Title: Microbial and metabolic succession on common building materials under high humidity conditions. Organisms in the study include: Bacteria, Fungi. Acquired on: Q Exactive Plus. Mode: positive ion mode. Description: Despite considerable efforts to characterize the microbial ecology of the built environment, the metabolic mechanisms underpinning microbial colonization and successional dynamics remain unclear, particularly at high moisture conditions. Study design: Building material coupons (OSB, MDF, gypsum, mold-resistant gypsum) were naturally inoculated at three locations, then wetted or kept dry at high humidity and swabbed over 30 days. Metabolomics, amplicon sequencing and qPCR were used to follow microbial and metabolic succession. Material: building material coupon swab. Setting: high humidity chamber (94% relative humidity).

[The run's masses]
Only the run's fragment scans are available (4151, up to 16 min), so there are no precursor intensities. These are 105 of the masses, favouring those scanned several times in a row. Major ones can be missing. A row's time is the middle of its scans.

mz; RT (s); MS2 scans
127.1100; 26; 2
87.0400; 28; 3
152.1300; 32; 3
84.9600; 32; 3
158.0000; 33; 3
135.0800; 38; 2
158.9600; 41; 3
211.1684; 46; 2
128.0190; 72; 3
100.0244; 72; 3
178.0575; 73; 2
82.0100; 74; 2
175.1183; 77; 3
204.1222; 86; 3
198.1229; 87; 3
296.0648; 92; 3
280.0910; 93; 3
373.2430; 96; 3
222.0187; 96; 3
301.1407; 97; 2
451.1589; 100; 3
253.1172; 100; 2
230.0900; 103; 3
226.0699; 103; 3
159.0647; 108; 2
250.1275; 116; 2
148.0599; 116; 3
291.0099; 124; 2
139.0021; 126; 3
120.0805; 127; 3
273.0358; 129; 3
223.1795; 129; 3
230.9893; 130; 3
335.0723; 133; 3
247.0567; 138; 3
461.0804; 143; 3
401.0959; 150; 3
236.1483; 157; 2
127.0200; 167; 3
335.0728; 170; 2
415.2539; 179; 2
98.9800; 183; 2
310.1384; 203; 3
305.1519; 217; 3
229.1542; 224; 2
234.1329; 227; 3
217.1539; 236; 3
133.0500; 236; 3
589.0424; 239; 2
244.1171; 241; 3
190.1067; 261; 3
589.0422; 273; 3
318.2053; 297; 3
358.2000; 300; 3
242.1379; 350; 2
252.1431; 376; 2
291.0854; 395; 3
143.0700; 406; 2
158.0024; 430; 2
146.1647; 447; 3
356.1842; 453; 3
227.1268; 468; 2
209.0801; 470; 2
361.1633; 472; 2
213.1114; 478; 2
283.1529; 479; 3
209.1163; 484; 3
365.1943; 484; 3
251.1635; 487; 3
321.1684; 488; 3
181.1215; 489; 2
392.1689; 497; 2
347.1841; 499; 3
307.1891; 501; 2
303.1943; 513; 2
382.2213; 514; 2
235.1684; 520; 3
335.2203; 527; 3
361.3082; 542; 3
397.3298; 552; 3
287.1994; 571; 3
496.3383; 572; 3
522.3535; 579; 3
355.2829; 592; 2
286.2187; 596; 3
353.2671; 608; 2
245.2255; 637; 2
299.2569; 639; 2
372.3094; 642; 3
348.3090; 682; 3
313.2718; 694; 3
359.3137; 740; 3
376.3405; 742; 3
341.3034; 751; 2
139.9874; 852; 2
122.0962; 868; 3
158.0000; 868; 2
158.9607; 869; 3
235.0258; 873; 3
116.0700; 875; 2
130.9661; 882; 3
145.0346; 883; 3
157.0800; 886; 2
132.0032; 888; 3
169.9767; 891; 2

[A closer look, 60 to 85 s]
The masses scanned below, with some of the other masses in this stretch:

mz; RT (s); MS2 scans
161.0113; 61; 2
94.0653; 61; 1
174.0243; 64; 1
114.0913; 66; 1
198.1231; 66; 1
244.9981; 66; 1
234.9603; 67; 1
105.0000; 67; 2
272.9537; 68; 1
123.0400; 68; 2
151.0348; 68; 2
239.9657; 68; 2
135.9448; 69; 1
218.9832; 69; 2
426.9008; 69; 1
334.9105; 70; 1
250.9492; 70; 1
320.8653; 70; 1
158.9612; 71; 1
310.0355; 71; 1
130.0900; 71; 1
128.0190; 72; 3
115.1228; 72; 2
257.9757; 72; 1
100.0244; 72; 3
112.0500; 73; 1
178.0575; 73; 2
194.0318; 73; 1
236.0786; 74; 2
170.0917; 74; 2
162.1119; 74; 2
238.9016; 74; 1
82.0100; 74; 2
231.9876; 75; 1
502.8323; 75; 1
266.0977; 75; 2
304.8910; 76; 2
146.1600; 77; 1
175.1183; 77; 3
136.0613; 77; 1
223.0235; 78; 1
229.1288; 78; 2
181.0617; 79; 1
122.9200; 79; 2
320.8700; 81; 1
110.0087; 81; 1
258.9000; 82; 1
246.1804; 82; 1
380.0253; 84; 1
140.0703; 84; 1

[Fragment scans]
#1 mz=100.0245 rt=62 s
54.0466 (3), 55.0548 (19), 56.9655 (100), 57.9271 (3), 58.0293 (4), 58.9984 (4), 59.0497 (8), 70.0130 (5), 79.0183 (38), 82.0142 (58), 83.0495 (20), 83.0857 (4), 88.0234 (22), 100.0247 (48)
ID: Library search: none. No confident formula. Losses from the precursor: H2O to 82.0142.

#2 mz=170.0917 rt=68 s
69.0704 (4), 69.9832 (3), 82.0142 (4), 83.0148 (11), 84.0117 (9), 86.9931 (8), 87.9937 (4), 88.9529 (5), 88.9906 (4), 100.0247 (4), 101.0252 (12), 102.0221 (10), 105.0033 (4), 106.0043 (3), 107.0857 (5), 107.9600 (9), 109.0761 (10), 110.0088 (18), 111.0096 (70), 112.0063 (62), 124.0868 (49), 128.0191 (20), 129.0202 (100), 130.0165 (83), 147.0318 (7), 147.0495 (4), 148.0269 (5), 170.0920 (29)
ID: The ion is C7H12N3O2+. A better scan would help confirm this. Much of the strong signal is not assigned to this ion.

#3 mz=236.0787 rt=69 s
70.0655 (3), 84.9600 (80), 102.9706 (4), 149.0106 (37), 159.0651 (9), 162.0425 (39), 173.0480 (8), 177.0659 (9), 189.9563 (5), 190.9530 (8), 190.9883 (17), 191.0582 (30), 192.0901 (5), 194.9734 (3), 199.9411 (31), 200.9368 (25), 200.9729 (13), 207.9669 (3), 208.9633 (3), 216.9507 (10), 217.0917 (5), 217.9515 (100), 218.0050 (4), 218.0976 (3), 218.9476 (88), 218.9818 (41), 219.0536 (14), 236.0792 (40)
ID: The ion is C9H15KN3O2+. Another ion of the same compound would help confirm this. Much of the strong signal is not assigned to this ion.

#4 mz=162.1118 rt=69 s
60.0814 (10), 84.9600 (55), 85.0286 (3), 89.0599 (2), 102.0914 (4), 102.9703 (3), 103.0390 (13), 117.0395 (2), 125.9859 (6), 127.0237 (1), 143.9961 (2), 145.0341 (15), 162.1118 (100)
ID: The ion is C7H16NO3+.

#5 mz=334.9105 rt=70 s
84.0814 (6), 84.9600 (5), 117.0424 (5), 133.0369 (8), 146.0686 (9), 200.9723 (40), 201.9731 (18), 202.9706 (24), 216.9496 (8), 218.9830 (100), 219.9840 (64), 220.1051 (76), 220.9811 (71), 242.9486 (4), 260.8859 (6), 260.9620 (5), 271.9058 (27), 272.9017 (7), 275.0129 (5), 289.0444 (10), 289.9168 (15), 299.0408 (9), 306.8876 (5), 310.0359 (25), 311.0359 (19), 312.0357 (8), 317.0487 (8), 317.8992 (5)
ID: Likely inorganic or metal-containing ion.

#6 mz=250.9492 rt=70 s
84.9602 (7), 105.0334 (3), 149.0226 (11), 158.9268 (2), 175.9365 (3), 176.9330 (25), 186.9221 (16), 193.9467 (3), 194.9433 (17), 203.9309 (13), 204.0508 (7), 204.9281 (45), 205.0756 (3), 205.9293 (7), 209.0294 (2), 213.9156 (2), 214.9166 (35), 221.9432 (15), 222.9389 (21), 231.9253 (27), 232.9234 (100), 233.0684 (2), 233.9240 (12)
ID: Likely inorganic or metal-containing ion.

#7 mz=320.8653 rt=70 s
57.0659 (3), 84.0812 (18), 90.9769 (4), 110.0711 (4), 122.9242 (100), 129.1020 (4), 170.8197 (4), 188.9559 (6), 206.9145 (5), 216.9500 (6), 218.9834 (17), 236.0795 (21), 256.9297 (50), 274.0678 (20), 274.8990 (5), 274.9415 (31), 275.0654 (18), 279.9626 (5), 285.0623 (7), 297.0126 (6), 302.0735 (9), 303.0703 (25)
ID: Likely inorganic or metal-containing ion. A better scan would help confirm this.

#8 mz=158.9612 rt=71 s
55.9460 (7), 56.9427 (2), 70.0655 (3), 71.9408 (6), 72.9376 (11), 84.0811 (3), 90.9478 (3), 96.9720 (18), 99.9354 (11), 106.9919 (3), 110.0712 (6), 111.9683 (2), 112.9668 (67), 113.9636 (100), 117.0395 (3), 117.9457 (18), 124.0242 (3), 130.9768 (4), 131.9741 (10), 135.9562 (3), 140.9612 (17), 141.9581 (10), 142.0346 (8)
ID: Likely inorganic or metal-containing ion.

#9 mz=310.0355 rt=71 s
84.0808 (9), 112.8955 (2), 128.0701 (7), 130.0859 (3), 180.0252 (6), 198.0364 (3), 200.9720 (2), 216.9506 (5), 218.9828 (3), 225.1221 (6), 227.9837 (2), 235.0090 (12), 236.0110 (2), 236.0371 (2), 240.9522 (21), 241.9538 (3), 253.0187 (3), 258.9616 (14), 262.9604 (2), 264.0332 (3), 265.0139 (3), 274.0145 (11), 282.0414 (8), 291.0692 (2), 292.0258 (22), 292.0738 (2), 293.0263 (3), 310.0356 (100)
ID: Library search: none. No confident formula. Losses from the precursor: H2O to 292.0258, CO to 282.0414, 2 H2O to 274.0145, CH3NO to 265.0139. Fragments with one fitting formula: 84.0808 C5H10N+.

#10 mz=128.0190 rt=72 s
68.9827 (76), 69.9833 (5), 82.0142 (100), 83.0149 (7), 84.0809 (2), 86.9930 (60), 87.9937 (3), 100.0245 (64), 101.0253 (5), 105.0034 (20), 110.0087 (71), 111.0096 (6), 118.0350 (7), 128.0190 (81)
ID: Reads as magnesium adduct ion (MgC3H6NO3+).

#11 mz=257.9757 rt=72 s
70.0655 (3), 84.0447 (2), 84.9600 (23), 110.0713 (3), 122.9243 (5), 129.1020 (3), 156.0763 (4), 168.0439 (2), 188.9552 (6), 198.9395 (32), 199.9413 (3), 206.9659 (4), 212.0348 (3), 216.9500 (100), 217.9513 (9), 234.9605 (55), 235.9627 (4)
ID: Likely inorganic or metal-containing ion.

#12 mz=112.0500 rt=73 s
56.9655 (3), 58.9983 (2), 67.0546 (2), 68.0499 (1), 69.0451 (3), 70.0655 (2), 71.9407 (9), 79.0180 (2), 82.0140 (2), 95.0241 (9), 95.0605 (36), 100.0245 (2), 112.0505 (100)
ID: Best ion formula, uncertain: C4H6N3O+. The call may need more than this one scan.

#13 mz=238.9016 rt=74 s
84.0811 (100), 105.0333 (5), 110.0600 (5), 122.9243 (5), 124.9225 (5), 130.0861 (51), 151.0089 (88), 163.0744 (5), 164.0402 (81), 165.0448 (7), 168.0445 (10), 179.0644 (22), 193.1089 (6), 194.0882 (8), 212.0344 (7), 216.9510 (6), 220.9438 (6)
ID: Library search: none. No confident formula.

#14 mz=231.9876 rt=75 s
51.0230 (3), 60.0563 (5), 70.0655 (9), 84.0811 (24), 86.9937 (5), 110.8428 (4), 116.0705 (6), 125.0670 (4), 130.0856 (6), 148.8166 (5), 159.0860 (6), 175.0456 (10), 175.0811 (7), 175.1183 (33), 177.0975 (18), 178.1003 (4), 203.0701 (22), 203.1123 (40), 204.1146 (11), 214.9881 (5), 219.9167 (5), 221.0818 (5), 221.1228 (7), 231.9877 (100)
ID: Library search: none. No confident formula.

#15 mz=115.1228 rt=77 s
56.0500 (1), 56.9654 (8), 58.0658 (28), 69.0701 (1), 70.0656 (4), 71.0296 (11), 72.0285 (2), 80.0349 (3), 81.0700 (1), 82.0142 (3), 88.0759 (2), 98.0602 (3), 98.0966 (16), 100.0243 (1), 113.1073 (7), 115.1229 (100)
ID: The ion is C6H15N2+.
Assigned peaks: 58.0658 C3H8N+ (loss of C3H7N); 70.0656 C4H8N+ (loss of C2H7N); 98.0966 C6H12N+ (loss of NH3); 115.1229 C6H15N2+ (precursor)

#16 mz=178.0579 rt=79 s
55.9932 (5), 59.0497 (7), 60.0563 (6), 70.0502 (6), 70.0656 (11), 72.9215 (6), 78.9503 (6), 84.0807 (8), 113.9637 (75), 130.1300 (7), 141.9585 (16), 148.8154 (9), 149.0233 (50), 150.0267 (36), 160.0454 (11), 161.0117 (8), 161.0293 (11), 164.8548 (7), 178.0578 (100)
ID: Best ion formula, uncertain: C6H9N3NaO2+. The call may need more than this one scan.

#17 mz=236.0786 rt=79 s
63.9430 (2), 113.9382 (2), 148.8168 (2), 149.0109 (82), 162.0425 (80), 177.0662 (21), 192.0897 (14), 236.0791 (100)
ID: [M+K]+ of C9H15N3O2; best candidate, uncertain: Hercynine, C[N+](C)(C)C(Cc1cnc[nH]1)C(=O)[O-]. Likely class: Carboxylic acids and derivatives. Another ion of the same compound would help confirm this.
Assigned peaks: 149.0109 C5H6KN2O+ (loss of C4H9NO); 162.0425 C6H9KN3+ (loss of C3H6O2); 192.0897 C8H15KN3+ (loss of CO2); 236.0791 C9H15KN3O2+ (precursor)

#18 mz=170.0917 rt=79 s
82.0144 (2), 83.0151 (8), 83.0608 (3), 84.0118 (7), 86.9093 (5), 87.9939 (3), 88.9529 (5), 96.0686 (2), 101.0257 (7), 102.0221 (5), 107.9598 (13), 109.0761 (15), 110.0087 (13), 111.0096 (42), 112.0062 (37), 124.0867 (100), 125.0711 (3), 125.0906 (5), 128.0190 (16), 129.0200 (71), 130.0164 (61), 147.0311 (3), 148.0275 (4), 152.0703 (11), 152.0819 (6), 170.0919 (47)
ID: The ion is C7H12N3O2+. A better scan would help confirm this. Much of the strong signal is not assigned to this ion.

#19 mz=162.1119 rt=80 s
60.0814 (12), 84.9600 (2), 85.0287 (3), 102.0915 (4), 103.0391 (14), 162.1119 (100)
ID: The ion is C7H16NO3+.
Assigned peaks: 60.0814 C3H10N+; 85.0287 C4H5O2+; 102.0915 C5H12NO+ (loss of C2H4O2); 103.0391 C4H7O3+ (loss of C3H9N); 162.1119 C7H16NO3+ (precursor)

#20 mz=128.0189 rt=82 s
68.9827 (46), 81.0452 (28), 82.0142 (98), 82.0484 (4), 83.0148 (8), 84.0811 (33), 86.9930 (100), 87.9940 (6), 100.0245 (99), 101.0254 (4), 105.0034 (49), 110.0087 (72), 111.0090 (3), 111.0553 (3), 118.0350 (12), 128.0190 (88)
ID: Reads as magnesium adduct ion (MgC3H6NO3+).

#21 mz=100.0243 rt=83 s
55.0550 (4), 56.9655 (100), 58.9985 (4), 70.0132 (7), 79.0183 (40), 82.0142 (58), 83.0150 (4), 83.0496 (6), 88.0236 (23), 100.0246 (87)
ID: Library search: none. No confident formula. Losses from the precursor: H2O to 82.0142.

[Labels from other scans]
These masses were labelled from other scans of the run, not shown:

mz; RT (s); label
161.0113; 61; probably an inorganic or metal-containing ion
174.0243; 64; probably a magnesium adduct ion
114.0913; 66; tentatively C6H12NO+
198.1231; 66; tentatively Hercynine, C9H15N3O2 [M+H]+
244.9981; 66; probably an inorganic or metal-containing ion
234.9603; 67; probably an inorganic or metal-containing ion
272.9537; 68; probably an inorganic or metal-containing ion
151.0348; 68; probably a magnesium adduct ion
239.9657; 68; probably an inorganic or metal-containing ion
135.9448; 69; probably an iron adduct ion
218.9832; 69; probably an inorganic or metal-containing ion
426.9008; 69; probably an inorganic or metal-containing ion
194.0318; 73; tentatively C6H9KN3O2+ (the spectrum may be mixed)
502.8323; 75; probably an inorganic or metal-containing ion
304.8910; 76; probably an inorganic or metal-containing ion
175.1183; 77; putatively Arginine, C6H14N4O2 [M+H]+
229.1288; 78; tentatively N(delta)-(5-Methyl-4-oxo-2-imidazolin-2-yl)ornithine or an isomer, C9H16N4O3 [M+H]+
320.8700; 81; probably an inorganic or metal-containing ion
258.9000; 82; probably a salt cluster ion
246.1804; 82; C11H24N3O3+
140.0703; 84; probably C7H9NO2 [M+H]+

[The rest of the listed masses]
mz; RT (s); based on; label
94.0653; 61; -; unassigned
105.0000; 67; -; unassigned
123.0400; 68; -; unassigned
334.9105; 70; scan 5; probably an inorganic or metal-containing ion
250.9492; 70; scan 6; probably an inorganic or metal-containing ion
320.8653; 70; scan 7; probably an inorganic or metal-containing ion
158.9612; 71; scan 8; probably an inorganic or metal-containing ion
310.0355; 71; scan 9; unassigned
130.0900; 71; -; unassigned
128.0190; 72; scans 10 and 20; probably a magnesium adduct ion
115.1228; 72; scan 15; C6H15N2+
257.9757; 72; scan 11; probably an inorganic or metal-containing ion
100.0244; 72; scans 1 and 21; unassigned
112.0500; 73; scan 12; tentatively C4H6N3O+
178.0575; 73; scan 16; tentatively C6H9N3NaO2+
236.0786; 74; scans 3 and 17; tentatively Hercynine, C9H15N3O2 [M+K]+
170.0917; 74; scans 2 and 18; probably C7H12N3O2+ (the spectrum may be mixed)
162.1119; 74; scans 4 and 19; probably C7H16NO3+
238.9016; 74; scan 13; unassigned
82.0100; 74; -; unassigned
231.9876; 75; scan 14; unassigned
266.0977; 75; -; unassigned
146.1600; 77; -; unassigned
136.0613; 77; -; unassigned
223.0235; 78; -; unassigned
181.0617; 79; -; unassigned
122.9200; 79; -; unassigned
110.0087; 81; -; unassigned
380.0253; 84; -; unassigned